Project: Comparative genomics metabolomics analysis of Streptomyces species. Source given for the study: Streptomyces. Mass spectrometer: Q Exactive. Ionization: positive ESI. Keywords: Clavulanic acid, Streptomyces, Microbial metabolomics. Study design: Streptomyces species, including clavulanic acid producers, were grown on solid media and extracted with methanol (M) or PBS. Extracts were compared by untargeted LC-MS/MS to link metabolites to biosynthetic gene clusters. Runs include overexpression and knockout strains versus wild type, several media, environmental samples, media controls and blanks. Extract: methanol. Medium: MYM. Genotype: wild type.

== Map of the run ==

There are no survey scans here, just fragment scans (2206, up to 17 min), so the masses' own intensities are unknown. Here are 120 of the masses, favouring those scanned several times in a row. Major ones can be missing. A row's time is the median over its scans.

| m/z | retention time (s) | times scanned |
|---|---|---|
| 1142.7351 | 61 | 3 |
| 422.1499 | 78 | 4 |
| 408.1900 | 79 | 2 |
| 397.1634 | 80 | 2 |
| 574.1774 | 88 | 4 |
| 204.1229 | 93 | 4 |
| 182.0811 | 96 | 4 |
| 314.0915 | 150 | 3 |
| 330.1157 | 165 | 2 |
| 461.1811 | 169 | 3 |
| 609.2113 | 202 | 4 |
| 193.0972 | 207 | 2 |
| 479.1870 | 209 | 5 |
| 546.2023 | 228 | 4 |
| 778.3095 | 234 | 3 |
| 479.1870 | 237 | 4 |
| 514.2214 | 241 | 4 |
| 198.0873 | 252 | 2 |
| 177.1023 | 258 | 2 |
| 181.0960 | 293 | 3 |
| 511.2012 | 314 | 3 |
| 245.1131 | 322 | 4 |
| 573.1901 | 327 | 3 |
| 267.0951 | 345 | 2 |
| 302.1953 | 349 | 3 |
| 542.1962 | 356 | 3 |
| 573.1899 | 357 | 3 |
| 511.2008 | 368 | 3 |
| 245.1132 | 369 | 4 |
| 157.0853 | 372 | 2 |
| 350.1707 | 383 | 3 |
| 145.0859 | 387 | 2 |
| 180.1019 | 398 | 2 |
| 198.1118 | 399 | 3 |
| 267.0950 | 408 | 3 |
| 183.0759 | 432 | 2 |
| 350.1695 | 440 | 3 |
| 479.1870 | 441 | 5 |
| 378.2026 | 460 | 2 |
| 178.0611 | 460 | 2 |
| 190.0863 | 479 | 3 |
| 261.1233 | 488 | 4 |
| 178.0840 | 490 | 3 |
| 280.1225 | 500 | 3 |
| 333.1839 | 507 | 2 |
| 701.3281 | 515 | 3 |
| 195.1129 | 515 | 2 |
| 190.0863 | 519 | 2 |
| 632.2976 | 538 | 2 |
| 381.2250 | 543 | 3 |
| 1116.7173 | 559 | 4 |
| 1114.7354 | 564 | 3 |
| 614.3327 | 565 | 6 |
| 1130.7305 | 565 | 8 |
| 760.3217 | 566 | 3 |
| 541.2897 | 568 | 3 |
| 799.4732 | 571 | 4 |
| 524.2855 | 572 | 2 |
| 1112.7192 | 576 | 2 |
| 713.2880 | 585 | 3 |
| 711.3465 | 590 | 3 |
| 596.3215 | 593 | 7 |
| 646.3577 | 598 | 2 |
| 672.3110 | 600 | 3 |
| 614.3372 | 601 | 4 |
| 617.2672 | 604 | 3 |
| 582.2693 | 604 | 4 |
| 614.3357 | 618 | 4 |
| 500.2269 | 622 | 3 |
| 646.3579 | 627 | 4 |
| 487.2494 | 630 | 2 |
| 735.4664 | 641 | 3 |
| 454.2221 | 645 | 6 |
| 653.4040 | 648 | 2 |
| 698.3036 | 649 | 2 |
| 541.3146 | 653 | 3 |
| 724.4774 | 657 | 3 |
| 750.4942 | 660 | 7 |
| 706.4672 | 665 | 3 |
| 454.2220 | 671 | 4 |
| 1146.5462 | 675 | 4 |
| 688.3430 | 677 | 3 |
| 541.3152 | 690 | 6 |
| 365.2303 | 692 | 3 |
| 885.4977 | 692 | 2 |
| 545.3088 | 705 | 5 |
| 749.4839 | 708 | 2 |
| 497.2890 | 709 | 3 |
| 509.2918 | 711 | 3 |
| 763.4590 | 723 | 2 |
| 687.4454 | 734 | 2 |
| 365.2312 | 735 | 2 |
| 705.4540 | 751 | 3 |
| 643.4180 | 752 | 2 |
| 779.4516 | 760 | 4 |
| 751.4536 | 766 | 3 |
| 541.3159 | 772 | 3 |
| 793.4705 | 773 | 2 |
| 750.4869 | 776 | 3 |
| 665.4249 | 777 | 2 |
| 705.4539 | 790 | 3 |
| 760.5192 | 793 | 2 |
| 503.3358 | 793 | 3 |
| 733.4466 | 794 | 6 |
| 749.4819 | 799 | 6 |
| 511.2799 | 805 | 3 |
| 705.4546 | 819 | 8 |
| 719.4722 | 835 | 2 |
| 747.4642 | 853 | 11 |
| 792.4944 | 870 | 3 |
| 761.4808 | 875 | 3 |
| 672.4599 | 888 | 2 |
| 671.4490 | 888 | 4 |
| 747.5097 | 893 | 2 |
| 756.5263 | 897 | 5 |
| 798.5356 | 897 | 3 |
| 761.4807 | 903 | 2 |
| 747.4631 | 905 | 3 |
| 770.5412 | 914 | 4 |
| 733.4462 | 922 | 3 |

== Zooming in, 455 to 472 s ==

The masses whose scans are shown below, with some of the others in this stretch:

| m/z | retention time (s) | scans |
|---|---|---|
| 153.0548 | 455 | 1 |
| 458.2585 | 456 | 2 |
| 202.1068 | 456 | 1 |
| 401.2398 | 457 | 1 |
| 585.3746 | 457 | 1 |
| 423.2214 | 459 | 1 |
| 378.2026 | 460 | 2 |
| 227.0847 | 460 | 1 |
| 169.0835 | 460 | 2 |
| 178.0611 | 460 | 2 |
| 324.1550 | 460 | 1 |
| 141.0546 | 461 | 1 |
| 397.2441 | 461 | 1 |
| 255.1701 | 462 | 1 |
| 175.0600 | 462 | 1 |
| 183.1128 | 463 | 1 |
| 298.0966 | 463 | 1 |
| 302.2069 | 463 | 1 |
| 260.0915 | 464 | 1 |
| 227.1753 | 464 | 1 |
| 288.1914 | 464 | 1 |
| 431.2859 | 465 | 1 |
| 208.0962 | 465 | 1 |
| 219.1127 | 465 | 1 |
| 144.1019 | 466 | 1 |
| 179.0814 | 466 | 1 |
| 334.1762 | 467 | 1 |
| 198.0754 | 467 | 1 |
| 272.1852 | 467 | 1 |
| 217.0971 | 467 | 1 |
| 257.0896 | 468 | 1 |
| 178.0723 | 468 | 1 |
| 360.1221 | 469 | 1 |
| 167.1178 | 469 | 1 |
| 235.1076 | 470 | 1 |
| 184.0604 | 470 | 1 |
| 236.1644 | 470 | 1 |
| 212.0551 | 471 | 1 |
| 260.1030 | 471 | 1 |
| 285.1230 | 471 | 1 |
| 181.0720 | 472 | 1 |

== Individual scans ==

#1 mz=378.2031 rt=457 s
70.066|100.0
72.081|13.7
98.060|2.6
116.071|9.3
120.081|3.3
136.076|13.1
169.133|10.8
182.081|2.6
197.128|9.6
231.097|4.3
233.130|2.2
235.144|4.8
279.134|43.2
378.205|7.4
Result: Ion C19H28N3O5+, likely [M+H]+ of C19H27N3O5; structure open. (p = 0.81). Likely class: Carboxylic acids and derivatives. A better scan would help confirm this.
Structure candidates for C19H27N3O5 [M+H]+, most likely first:
- Val-Tyr-Pro, CC(C)C(N)C(=O)NC(Cc1ccc(O)cc1)C(=O)N1CCCC1C(=O)O (22%)
- Tyr-Val-Pro, CC(C)C(NC(=O)C(N)Cc1ccc(O)cc1)C(=O)N1CCCC1C(=O)O (16%)
- other (62%)
Assigned peaks:
- m/z 378.205 C19H28N3O5+ (precursor)
- m/z 279.134 C14H19N2O4+ (C5H9NO lost)
- m/z 235.144 C13H19N2O2+ (C6H9NO3 lost)
- m/z 231.097 C9H15N2O5+ (C10H13N lost)
- m/z 197.128 C10H17N2O2+ (C9H11NO3 lost)
- m/z 169.133 C9H17N2O+
- m/z 136.076 C8H10NO+
- m/z 116.071 C5H10NO2+
- m/z 72.081 C4H10N+
- m/z 70.066 C4H8N+

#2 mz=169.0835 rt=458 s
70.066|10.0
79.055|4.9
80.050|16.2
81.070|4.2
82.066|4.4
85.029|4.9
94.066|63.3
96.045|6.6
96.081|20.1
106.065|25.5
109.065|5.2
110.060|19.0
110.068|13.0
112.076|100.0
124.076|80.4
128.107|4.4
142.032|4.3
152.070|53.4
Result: Small ions: 124.076 C7H10NO+, 112.076 C6H10NO+, 110.060 C6H8NO+, 96.081 C6H10N+, 96.045 C5H6NO+, 94.066 C6H8N+. No formula scored well. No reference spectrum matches.

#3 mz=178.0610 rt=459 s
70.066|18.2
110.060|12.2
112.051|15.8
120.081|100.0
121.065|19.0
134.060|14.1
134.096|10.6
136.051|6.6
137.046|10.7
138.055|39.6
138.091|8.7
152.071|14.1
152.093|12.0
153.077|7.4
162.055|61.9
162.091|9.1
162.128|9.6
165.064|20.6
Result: Small ions: 137.046 C5H5N4O+, 121.065 C8H9O+, 112.051 C4H6N3O+, 110.060 C6H8NO+. No formula scored well. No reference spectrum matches.

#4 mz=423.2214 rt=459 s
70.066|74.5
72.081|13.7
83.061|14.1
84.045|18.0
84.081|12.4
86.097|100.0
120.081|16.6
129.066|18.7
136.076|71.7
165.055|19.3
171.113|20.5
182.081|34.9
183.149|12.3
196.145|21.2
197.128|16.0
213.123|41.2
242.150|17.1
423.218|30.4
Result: Tentatively Gln-Leu-Tyr, CC(C)CC(NC(=O)C(N)CCC(N)=O)C(=O)NC(Cc1ccc(O)cc1)C(=O)O or a related isomer (C20H30N4O6, [M+H]+). (p = 0.52).
Assigned peaks:
- m/z 242.150 C11H20N3O3+ (C9H11NO3 lost)
- m/z 213.123 C10H17N2O3+
- m/z 197.128 C10H17N2O2+
- m/z 196.145 C10H18N3O+
- m/z 183.149 C10H19N2O+
- m/z 182.081 C9H12NO3+
- m/z 171.113 C8H15N2O2+
- m/z 165.055 C9H9O3+
- m/z 136.076 C8H10NO+
- m/z 129.066 C5H9N2O2+
- m/z 120.081 C8H10N+
- m/z 86.097 C5H12N+
- m/z 84.081 C5H10N+
- m/z 84.045 C4H6NO+
- m/z 83.061 C4H7N2+
- m/z 72.081 C4H10N+
- m/z 70.066 C4H8N+

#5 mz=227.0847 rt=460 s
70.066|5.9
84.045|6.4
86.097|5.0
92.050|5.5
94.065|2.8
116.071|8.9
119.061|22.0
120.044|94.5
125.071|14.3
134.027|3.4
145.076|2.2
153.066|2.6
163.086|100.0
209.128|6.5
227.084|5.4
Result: The ion is C10H15N2O2S+. (p = 0.98). Likely class: Benzene and substituted derivatives.
Assigned peaks:
- m/z 227.084 C10H15N2O2S+ (precursor)
- m/z 163.086 C9H11N2O+ (CH4OS lost)
- m/z 125.071 C6H9N2O+ (C4H6OS lost)
- m/z 120.044 C7H6NO+ (C3H9NOS lost)
- m/z 119.061 C7H7N2+ (C3H8O2S lost)
- m/z 116.071 C5H10NO2+ (C5H5NS lost)
- m/z 92.050 C6H6N+ (C4H9NO2S lost)
- m/z 86.097 C5H12N+ (C5H3NO2S lost)
- m/z 84.045 C4H6NO+ (C6H9NOS lost)
- m/z 70.066 C4H8N+ (C6H7NO2S lost)

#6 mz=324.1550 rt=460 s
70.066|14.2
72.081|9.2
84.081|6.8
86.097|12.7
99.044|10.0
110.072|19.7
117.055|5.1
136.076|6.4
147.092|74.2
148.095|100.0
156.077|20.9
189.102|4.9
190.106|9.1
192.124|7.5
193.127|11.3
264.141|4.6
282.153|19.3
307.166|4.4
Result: Small ions: 156.077 C6H10N3O2+, 147.092 C9H11N2+, 136.076 C8H10NO+, 117.055 C5H9O3+, 110.072 C5H8N3+, 99.044 C5H7O2+, 86.097 C5H12N+, 84.081 C5H10N+. Often a marker: 110.072 (histidine immonium); isomers are possible. No formula scored well. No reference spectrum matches.

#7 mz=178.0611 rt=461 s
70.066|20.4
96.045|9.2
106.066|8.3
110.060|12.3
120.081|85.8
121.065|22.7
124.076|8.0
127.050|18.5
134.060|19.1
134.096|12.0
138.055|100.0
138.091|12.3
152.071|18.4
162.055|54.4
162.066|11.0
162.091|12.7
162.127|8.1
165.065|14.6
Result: Small ions: 121.065 C8H9O+, 110.060 C6H8NO+, 106.066 C7H8N+, 96.045 C5H6NO+, 70.066 C4H8N+. Often a marker: 70.066 (proline immonium); isomers are possible. No formula scored well. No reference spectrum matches.

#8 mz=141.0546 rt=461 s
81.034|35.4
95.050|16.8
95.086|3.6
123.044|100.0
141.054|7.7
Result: Ion C7H9O3+, likely [M+H]+ of C7H8O3; structure open. (p = 0.95).
Assigned peaks:
- m/z 141.054 C7H9O3+ (precursor)
- m/z 123.044 C7H7O2+ (H2O lost)
- m/z 95.050 C6H7O+ (CH2O2 lost)
- m/z 81.034 C5H5O+ (C2H4O2 lost)

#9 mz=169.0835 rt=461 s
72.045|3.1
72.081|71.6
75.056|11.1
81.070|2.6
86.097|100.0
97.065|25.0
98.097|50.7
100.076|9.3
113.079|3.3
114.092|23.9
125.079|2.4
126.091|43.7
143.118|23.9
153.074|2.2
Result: Small ions: 100.076 C5H10NO+, 97.065 C6H9O+, 75.056 C2H7N2O+. No formula scored well. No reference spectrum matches.

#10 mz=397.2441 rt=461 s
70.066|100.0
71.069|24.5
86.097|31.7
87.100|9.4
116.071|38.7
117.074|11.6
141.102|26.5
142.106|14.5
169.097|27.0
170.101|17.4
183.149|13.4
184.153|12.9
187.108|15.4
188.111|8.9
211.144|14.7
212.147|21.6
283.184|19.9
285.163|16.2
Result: Ion C19H33N4O5+, likely [M+H]+ of C19H32N4O5; structure open. (p = 1.00). Likely class: Polypeptides.
Assigned peaks:
- m/z 211.144 C11H19N2O2+ (C8H14N2O3 lost)
- m/z 187.108 C8H15N2O3+
- m/z 183.149 C10H19N2O+
- m/z 169.097 C8H13N2O2+
- m/z 141.102 C7H13N2O+
- m/z 116.071 C5H10NO2+
- m/z 86.097 C5H12N+
- m/z 70.066 C4H8N+

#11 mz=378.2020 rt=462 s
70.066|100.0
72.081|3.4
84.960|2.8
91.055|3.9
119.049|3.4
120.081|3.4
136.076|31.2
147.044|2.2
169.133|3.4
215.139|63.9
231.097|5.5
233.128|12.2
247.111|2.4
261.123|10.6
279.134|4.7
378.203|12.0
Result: Tentatively Tyr-Pro-Val, CC(C)C(NC(=O)C1CCCN1C(=O)C(N)Cc1ccc(O)cc1)C(=O)O or a related isomer (C19H27N3O5, [M+H]+). (p = 0.69).
Assigned peaks:
- m/z 378.203 C19H28N3O5+ (precursor)
- m/z 279.134 C14H19N2O4+ (C5H9NO lost)
- m/z 261.123 C14H17N2O3+ (C5H11NO2 lost)
- m/z 233.128 C13H17N2O2+ (C6H11NO3 lost)
- m/z 231.097 C9H15N2O5+ (C10H13N lost)
- m/z 215.139 C10H19N2O3+ (C9H9NO2 lost)
- m/z 136.076 C8H10NO+
- m/z 70.066 C4H8N+

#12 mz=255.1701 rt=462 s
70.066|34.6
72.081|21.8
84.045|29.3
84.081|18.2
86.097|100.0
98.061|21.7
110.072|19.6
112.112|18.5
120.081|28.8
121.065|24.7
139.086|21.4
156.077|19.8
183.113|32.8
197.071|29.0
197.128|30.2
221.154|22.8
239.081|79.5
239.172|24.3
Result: Best ion formula, uncertain: C13H23N2O3+. Another ion of the same compound would help confirm this. (p = 0.77).
Assigned peaks:
- m/z 197.128 C10H17N2O2+ (C3H6O lost)
- m/z 183.113 C9H15N2O2+ (C4H8O lost)
- m/z 139.086 C7H11N2O+ (C6H12O2 lost)
- m/z 121.065 C8H9O+ (C5H14N2O2 lost)
- m/z 120.081 C8H10N+ (C5H13NO3 lost)
- m/z 112.112 C7H14N+ (C6H9NO3 lost)
- m/z 98.061 C5H8NO+ (C8H15NO2 lost)
- m/z 86.097 C5H12N+ (C8H11NO3 lost)
- m/z 84.081 C5H10N+ (C8H13NO3 lost)
- m/z 84.045 C4H6NO+ (C9H17NO2 lost)
- m/z 72.081 C4H10N+ (C9H13NO3 lost)
- m/z 70.066 C4H8N+ (C9H15NO3 lost)

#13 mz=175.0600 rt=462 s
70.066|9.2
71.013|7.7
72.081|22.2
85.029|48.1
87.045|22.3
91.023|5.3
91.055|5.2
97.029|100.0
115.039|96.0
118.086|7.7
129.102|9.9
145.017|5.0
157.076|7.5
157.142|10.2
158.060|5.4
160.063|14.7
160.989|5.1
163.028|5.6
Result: Ion C7H11O5+, likely [M+H]+ of C7H10O5; structure open. (p = 0.82).
Assigned peaks:
- m/z 115.039 C5H7O3+ (C2H4O2 lost)
- m/z 97.029 C5H5O2+ (C2H6O3 lost)
- m/z 87.045 C4H7O2+ (C3H4O3 lost)
- m/z 85.029 C4H5O2+ (C3H6O3 lost)
- m/z 71.013 C3H3O2+ (C4H8O3 lost)

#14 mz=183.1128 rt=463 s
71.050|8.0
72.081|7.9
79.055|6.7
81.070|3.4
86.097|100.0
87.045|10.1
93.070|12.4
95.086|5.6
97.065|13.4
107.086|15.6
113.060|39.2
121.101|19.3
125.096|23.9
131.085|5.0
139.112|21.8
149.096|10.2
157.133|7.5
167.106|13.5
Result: Best ion formula, uncertain: C9H15N2O2+. (p = 0.65).
Assigned peaks:
- m/z 125.096 C8H13O+ (CH2N2O lost)
- m/z 113.060 C6H9O2+ (C3H6N2 lost)
- m/z 107.086 C8H11+ (CH4N2O2 lost)
- m/z 97.065 C6H9O+ (C3H6N2O lost)
- m/z 95.086 C7H11+ (C2H4N2O2 lost)
- m/z 93.070 C7H9+ (C2H6N2O2 lost)
- m/z 87.045 C4H7O2+ (C5H8N2 lost)
- m/z 86.097 C5H12N+ (C4H3NO2 lost)
- m/z 79.055 C6H7+ (C3H8N2O2 lost)
- m/z 72.081 C4H10N+ (C5H5NO2 lost)
- m/z 71.050 C4H7O+ (C5H8N2O lost)

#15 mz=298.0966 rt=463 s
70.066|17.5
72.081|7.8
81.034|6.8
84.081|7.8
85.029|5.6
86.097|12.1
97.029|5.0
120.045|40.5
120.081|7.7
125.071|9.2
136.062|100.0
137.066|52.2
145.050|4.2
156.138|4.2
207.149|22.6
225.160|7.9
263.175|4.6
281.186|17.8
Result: [M+H]+ of C11H15N5O3S; best candidate, uncertain: 5'-methylthioadenosine, CSCC1OC(n2cnc3c(N)ncnc32)C(O)C1O. (p = 0.58). Likely class: 5'-deoxyribonucleosides.
Structure candidates for C11H15N5O3S [M+H]+, most likely first:
- 5'-methylthioadenosine, CSCC1OC(n2cnc3c(N)ncnc32)C(O)C1O (58%)
- CSC1C(O)C(CO)OC1n1cnc2c(N)ncnc21 (5%)
- other (37%)
Assigned peaks:
- m/z 136.062 C5H6N5+ (C6H10O3S lost)
- m/z 125.071 C6H9N2O+ (C5H7N3O2S lost)
- m/z 120.081 C8H10N+ (C3H6N4O3S lost)
- m/z 120.045 C7H6NO+ (C4H10N4O2S lost)
- m/z 97.029 C5H5O2+
- m/z 86.097 C5H12N+
- m/z 85.029 C4H5O2+
- m/z 84.081 C5H10N+
- m/z 81.034 C5H5O+
- m/z 72.081 C4H10N+
- m/z 70.066 C4H8N+

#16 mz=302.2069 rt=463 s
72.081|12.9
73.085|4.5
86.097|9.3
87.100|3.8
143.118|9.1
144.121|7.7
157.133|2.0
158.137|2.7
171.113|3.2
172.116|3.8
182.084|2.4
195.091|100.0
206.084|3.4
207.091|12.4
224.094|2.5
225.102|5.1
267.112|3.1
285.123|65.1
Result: Ion C14H28N3O4+, likely [M+H]+ of C14H27N3O4; structure open. Some main peaks are unassigned, so the spectrum may be mixed.

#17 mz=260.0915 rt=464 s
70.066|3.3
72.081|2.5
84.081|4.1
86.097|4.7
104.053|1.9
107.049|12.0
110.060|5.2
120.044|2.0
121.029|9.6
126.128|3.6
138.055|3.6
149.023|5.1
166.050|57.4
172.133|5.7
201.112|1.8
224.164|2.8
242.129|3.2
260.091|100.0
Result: Ion C14H14NO4+, likely [M+H]+ of C14H13NO4; structure open. (p = 0.88).
Assigned peaks:
- m/z 260.091 C14H14NO4+ (precursor)
- m/z 166.050 C8H8NO3+ (C6H6O lost)
- m/z 149.023 C8H5O3+ (C6H9NO lost)
- m/z 138.055 C7H8NO2+ (C7H6O2 lost)
- m/z 121.029 C7H5O2+ (C7H9NO2 lost)
- m/z 110.060 C6H8NO+ (C8H6O3 lost)
- m/z 107.049 C7H7O+ (C7H7NO3 lost)
- m/z 70.066 C4H8N+ (C10H6O4 lost)

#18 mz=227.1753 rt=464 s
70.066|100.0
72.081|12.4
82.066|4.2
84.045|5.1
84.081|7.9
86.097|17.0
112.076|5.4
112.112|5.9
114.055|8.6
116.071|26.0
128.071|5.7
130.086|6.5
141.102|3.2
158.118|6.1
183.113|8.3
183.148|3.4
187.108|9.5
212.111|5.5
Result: Ion C12H23N2O2+, likely [M+H]+ of C12H22N2O2; structure open. (p = 0.84).
Assigned peaks:
- m/z 183.113 C9H15N2O2+ (C3H8 lost)
- m/z 158.118 C8H16NO2+ (C4H7N lost)
- m/z 130.086 C6H12NO2+ (C6H11N lost)
- m/z 128.071 C6H10NO2+ (C6H13N lost)
- m/z 116.071 C5H10NO2+ (C7H13N lost)
- m/z 114.055 C5H8NO2+ (C7H15N lost)
- m/z 112.112 C7H14N+ (C5H9NO2 lost)
- m/z 112.076 C6H10NO+ (C6H13NO lost)
- m/z 86.097 C5H12N+ (C7H11NO2 lost)
- m/z 84.081 C5H10N+ (C7H13NO2 lost)
- m/z 84.045 C4H6NO+ (C8H17NO lost)
- m/z 82.066 C5H8N+ (C7H15NO2 lost)
- m/z 72.081 C4H10N+ (C8H13NO2 lost)
- m/z 70.066 C4H8N+ (C8H15NO2 lost)

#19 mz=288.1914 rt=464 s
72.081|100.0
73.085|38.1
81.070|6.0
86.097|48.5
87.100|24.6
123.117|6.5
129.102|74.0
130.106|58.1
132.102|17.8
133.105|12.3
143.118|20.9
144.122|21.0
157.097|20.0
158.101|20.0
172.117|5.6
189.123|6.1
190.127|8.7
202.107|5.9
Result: Ion C13H26N3O4+, likely [M+H]+ of C13H25N3O4; structure open. (p = 0.91). Likely class: Carboxylic acids and derivatives.
Structure candidates for C13H25N3O4 [M+H]+, most likely first:
- Gly-Val-Leu, CC(C)CC(NC(=O)C(NC(=O)CN)C(C)C)C(=O)O (31%)
- Gly-Val-Ile, CCC(C)C(NC(=O)C(NC(=O)CN)C(C)C)C(=O)O (7%)
- other (62%)
Assigned peaks:
- m/z 202.107 C9H16NO4+ (C4H10N2 lost)
- m/z 189.123 C8H17N2O3+ (C5H9NO lost)
- m/z 157.097 C7H13N2O2+ (C6H13NO2 lost)
- m/z 143.118 C7H15N2O+ (C6H11NO3 lost)
- m/z 132.102 C6H14NO2+ (C7H12N2O2 lost)
- m/z 129.102 C6H13N2O+ (C7H13NO3 lost)
- m/z 123.117 C9H15+ (C4H11N3O4 lost)
- m/z 86.097 C5H12N+
- m/z 81.070 C6H9+
- m/z 72.081 C4H10N+

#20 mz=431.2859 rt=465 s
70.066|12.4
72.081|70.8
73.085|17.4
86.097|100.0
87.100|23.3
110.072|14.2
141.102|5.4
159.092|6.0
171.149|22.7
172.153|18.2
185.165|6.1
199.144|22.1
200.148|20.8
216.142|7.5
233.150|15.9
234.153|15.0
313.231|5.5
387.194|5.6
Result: Ion C20H39N4O6+, likely [M+H]+ of C20H38N4O6; structure open. (p = 0.95).
Assigned peaks:
- m/z 233.150 C10H21N2O4+ (C10H18N2O2 lost)
- m/z 199.144 C10H19N2O2+
- m/z 185.165 C10H21N2O+
- m/z 171.149 C9H19N2O+
- m/z 159.092 C10H11N2+
- m/z 141.102 C7H13N2O+
- m/z 110.072 C5H8N3+
- m/z 86.097 C5H12N+
- m/z 72.081 C4H10N+
- m/z 70.066 C4H8N+

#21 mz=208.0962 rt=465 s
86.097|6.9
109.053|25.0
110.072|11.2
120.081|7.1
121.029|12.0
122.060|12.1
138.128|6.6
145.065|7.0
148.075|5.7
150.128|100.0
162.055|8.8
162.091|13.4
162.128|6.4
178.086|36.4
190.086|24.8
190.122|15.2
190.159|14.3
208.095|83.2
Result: Mass differences fit H2O to 190.086, CH2O to 178.086, CH2O2 to 162.091. Small ions: 162.091 C10H12NO+, 122.060 C7H8NO+, 120.081 C8H10N+, 86.097 C5H12N+. No formula scored well. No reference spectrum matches.

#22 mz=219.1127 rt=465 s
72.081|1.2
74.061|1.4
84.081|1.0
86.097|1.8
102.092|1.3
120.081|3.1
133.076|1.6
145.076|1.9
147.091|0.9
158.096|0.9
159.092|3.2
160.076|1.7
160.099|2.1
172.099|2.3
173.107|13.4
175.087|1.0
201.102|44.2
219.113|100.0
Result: Ion C12H15N2O2+, likely [M+H]+ of C12H14N2O2; structure open. (p = 0.85).
Assigned peaks:
- m/z 219.113 C12H15N2O2+ (precursor)
- m/z 201.102 C12H13N2O+ (H2O lost)
- m/z 173.107 C11H13N2+ (CH2O2 lost)
- m/z 159.092 C10H11N2+ (C2H4O2 lost)
- m/z 145.076 C9H9N2+ (C3H6O2 lost)
- m/z 120.081 C8H10N+ (C4H5NO2 lost)

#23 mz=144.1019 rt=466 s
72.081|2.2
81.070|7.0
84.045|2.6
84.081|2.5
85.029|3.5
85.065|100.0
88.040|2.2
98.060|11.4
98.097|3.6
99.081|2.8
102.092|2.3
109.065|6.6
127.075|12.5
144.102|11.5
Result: The ion is C7H14NO2+. (p = 0.98).
Assigned peaks:
- m/z 144.102 C7H14NO2+ (precursor)
- m/z 127.075 C7H11O2+ (NH3 lost)
- m/z 109.065 C7H9O+ (H2O + NH3 lost)
- m/z 98.060 C5H8NO+ (C2H6O lost)
- m/z 85.065 C5H9O+ (C2H5NO lost)
- m/z 81.070 C6H9+ (CH5NO2 lost)

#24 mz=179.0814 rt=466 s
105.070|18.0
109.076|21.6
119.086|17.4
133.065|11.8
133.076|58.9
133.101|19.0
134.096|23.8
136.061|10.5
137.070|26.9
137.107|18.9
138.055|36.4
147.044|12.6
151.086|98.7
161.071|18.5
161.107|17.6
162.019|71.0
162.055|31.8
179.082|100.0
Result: The ion is C9H11N2O2+. (p = 0.99).
Assigned peaks:
- m/z 179.082 C9H11N2O2+ (precursor)
- m/z 162.055 C9H8NO2+ (NH3 lost)
- m/z 161.071 C9H9N2O+ (H2O lost)
- m/z 151.086 C8H11N2O+ (CO lost)
- m/z 138.055 C7H8NO2+ (C2H3N lost)
- m/z 137.070 C7H9N2O+ (C2H2O lost)
- m/z 133.076 C8H9N2+ (CH2O2 lost)
- m/z 109.076 C6H9N2+ (C3H2O2 lost)
- m/z 105.070 C8H9+ (CH2N2O2 lost)

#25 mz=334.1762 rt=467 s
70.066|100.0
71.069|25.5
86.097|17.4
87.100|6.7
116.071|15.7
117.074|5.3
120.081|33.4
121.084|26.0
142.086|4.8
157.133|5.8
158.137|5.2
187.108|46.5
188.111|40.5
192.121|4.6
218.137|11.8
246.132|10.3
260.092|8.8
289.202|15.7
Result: Ion C17H24N3O4+, likely [M+H]+ of C17H23N3O4; structure open. (p = 0.97).
Assigned peaks:
- m/z 260.092 C14H14NO4+ (C3H10N2 lost)
- m/z 187.108 C8H15N2O3+ (C9H9NO lost)
- m/z 157.133 C8H17N2O+ (C9H7NO3 lost)
- m/z 142.086 C7H12NO2+ (C10H12N2O2 lost)
- m/z 120.081 C8H10N+
- m/z 116.071 C5H10NO2+
- m/z 86.097 C5H12N+
- m/z 70.066 C4H8N+

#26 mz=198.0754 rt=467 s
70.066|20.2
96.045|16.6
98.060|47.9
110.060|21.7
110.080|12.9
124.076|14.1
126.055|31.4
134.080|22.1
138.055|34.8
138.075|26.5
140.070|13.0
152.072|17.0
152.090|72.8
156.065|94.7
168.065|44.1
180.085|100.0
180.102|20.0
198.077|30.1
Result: Best ion formula, uncertain: C9H12NO4+. (p = 0.83).
Assigned peaks:
- m/z 198.077 C9H12NO4+ (precursor)
- m/z 168.065 C8H10NO3+ (CH2O lost)
- m/z 156.065 C7H10NO3+ (C2H2O lost)
- m/z 140.070 C7H10NO2+ (C2H2O2 lost)
- m/z 138.055 C7H8NO2+ (C2H4O2 lost)
- m/z 126.055 C6H8NO2+ (C3H4O2 lost)
- m/z 124.076 C7H10NO+ (C2H2O3 lost)
- m/z 110.060 C6H8NO+ (C3H4O3 lost)
- m/z 98.060 C5H8NO+ (C4H4O3 lost)
- m/z 96.045 C5H6NO+ (C4H6O3 lost)
- m/z 70.066 C4H8N+ (C5H4O4 lost)

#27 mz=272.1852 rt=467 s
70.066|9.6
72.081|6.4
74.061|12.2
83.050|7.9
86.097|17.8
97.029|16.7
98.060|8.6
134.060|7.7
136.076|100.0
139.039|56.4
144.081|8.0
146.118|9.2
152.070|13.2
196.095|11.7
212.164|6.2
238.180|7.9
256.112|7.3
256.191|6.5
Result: Best ion formula, uncertain: C14H26NO4+. (p = 0.57).
Assigned peaks:
- m/z 212.164 C12H22NO2+ (C2H4O2 lost)
- m/z 146.118 C7H16NO2+ (C7H10O2 lost)
- m/z 144.081 C10H10N+
- m/z 139.039 C7H7O3+
- m/z 136.076 C8H10NO+
- m/z 134.060 C8H8NO+
- m/z 98.060 C5H8NO+ (C9H18O3 lost)
- m/z 97.029 C5H5O2+ (C9H21NO2 lost)
- m/z 86.097 C5H12N+ (C9H14O4 lost)
- m/z 83.050 C5H7O+ (C9H19NO3 lost)
- m/z 74.061 C3H8NO+ (C11H18O3 lost)
- m/z 72.081 C4H10N+
- m/z 70.066 C4H8N+

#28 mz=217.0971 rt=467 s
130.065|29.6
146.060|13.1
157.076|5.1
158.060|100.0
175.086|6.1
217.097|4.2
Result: The ion is C12H13N2O2+. (p = 1.00).
Structure candidates, most likely first:
- Bacilsubteramide A, CC(=O)NCCC1(O)C(=O)Nc2ccccc21 as [M+H-H2O]+ (17%)
- CC(=O)NCC=C1C(=O)Nc2ccccc21 as [M+H]+ (in silico) (3%)
- other (80%)
Assigned peaks:
- m/z 217.097 C12H13N2O2+ (precursor)
- m/z 175.086 C10H11N2O+ (C2H2O lost)
- m/z 158.060 C10H8NO+ (C2H5NO lost)
- m/z 157.076 C10H9N2+ (C2H4O2 lost)
- m/z 146.060 C9H8NO+ (C3H5NO lost)
- m/z 130.065 C9H8N+ (C3H5NO2 lost)

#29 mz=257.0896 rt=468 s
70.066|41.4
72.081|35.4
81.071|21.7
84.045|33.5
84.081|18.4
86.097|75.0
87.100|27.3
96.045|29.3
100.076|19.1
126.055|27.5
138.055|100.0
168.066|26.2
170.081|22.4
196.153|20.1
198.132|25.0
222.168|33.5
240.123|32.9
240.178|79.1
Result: Best ion formula, uncertain: C12H14N2NaO3+. Another ion of the same compound would help confirm this. (p = 0.74).
Assigned peaks:
- m/z 170.081 C8H12NO3+ (C4H2NNa lost)
- m/z 168.066 C8H10NO3+ (C4H4NNa lost)
- m/z 138.055 C7H8NO2+ (C5H6NNaO lost)
- m/z 126.055 C6H8NO2+ (C6H6NNaO lost)
- m/z 100.076 C5H10NO+ (C7H4NNaO2 lost)
- m/z 96.045 C5H6NO+ (C7H8NNaO2 lost)
- m/z 84.081 C5H10N+ (C7H4NNaO3 lost)
- m/z 84.045 C4H6NO+ (C8H8NNaO2 lost)
- m/z 81.071 C6H9+ (C6H5N2NaO3 lost)
- m/z 72.081 C4H10N+ (C8H4NNaO3 lost)
- m/z 70.066 C4H8N+ (C8H6NNaO3 lost)

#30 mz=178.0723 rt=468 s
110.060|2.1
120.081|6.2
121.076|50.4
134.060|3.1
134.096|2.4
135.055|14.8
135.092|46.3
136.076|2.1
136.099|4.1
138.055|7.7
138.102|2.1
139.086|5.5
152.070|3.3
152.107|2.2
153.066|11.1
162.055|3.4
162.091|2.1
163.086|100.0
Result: Small ions: 139.086 C7H11N2O+, 138.055 C7H8NO2+, 121.076 C7H9N2+, 120.081 C8H10N+. No formula scored well. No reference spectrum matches.

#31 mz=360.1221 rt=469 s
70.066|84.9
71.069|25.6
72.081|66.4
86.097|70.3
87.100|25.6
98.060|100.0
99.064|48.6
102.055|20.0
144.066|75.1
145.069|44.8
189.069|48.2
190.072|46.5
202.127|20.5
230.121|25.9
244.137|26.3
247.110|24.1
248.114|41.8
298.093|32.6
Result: Tentatively Isopenicillin N, CC1(C)SC2C(NC(=O)CCCC(N)C(=O)O)C(=O)N2C1C(=O)O or a related isomer (C14H21N3O6S, [M+H]+). (p = 0.52).
Structure candidates for C14H21N3O6S [M+H]+, most likely first:
- Isopenicillin N, CC1(C)SC2C(NC(=O)CCCC(N)C(=O)O)C(=O)N2C1C(=O)O (42%)
- other (58%)
Assigned peaks:
- m/z 248.114 C10H18NO6+ (C4H4N2S lost)
- m/z 247.110 C10H19N2O3S+ (C4H3NO3 lost)
- m/z 244.137 C12H22NO2S+ (C2N2O4 lost)
- m/z 230.121 C11H20NO2S+ (C3H2N2O4 lost)
- m/z 202.127 C10H20NOS+ (C4H2N2O5 lost)
- m/z 189.069 C7H13N2O2S+ (C7H9NO4 lost)
- m/z 145.069 C7H13OS+
- m/z 144.066 C6H10NO3+
- m/z 102.055 C4H8NO2+
- m/z 98.060 C5H8NO+
- m/z 86.097 C5H12N+
- m/z 72.081 C4H10N+
- m/z 70.066 C4H8N+

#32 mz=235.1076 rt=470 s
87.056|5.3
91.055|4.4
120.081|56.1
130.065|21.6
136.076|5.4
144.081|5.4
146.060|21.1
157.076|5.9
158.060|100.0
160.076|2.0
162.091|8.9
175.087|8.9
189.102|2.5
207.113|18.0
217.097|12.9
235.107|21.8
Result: [M+H]+ of C12H14N2O3; best candidate, uncertain: Bacilsubteramide A, CC(=O)NCCC1(O)C(=O)Nc2ccccc21. (p = 0.62).
Structure candidates for C12H14N2O3 [M+H]+, most likely first:
- Bacilsubteramide A, CC(=O)NCCC1(O)C(=O)Nc2ccccc21 (62%)
- other (38%)
Assigned peaks:
- m/z 235.107 C12H15N2O3+ (precursor)
- m/z 217.097 C12H13N2O2+ (H2O lost)
- m/z 207.113 C11H15N2O2+ (CO lost)
- m/z 175.087 C10H11N2O+ (C2H4O2 lost)
- m/z 162.091 C10H12NO+ (C2H3NO2 lost)
- m/z 158.060 C10H8NO+ (C2H7NO2 lost)
- m/z 157.076 C10H9N2+ (C2H6O3 lost)
- m/z 146.060 C9H8NO+ (C3H7NO2 lost)
- m/z 144.081 C10H10N+ (C2H5NO3 lost)
- m/z 136.076 C8H10NO+ (C4H5NO2 lost)
- m/z 130.065 C9H8N+ (C3H7NO3 lost)
- m/z 120.081 C8H10N+ (C4H5NO3 lost)
- m/z 91.055 C7H7+ (C5H8N2O3 lost)
- m/z 87.056 C3H7N2O+ (C9H8O2 lost)

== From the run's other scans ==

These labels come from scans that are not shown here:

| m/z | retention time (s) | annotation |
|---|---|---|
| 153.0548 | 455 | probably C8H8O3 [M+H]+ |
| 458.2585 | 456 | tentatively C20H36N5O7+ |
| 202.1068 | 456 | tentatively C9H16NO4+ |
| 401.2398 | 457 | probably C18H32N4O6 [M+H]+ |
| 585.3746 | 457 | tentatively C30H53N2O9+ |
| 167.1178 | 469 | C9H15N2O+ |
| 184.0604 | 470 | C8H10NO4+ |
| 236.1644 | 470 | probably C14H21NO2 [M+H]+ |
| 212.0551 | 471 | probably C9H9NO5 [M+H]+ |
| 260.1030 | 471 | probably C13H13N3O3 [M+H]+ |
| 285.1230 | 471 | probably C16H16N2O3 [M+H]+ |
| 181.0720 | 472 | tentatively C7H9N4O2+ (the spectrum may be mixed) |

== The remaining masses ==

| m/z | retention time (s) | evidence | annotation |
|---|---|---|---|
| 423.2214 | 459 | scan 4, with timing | tentatively Gln-Leu-Tyr or an isomer, C20H30N4O6 [M+H]+, though it may just be [M+Na]+ of the molecule that gives 401.2398 (C18H32N4O6) |
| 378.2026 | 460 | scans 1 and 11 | tentatively Tyr-Pro-Val or an isomer, C19H27N3O5 [M+H]+ |
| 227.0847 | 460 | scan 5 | C10H15N2O2S+ |
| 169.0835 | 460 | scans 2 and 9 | unknown |
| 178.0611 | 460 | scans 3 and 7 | unknown |
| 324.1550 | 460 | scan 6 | unknown |
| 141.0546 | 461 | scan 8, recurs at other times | probably C7H8O3 [M+H]+ (perhaps background, or a peak's tail) |
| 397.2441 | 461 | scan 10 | probably C19H32N4O5 [M+H]+ |
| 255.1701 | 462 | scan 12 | tentatively C13H23N2O3+ |
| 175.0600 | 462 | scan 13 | probably C7H10O5 [M+H]+ |
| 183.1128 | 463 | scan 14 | tentatively C9H15N2O2+ |
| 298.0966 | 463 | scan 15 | tentatively 5'-methylthioadenosine, C11H15N5O3S [M+H]+ |
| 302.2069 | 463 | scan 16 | probably C14H27N3O4 [M+H]+ (the spectrum may be mixed) |
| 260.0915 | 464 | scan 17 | probably C14H13NO4 [M+H]+ |
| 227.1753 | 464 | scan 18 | probably C12H22N2O2 [M+H]+ |
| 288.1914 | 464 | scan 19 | probably C13H25N3O4 [M+H]+ |
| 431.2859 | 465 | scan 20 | probably C20H38N4O6 [M+H]+ |
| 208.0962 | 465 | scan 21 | unknown |
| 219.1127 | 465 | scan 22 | probably C12H14N2O2 [M+H]+ |
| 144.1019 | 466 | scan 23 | C7H14NO2+ |
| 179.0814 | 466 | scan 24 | C9H11N2O2+ |
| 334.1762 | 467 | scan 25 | probably C17H23N3O4 [M+H]+ |
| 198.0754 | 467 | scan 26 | tentatively C9H12NO4+ |
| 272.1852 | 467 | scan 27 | tentatively C14H26NO4+ |
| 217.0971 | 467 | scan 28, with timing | probably [M+H-H2O]+ of the molecule that gives 235.1076 (tentatively Bacilsubteramide A) |
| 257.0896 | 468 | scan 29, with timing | probably [M+Na]+ of the molecule that gives 235.1076 (tentatively Bacilsubteramide A) |
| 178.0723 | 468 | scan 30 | unknown |
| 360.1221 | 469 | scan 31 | tentatively Isopenicillin N or an isomer, C14H21N3O6S [M+H]+ |
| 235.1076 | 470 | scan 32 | tentatively Bacilsubteramide A, C12H14N2O3 [M+H]+ |

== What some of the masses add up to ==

- At 470 s, 3 masses probably come from one molecule, tentatively Bacilsubteramide A (C12H14N2O3): 235.1076 [M+H]+, 257.0896 [M+Na]+ and 217.0971 [M+H-H2O]+.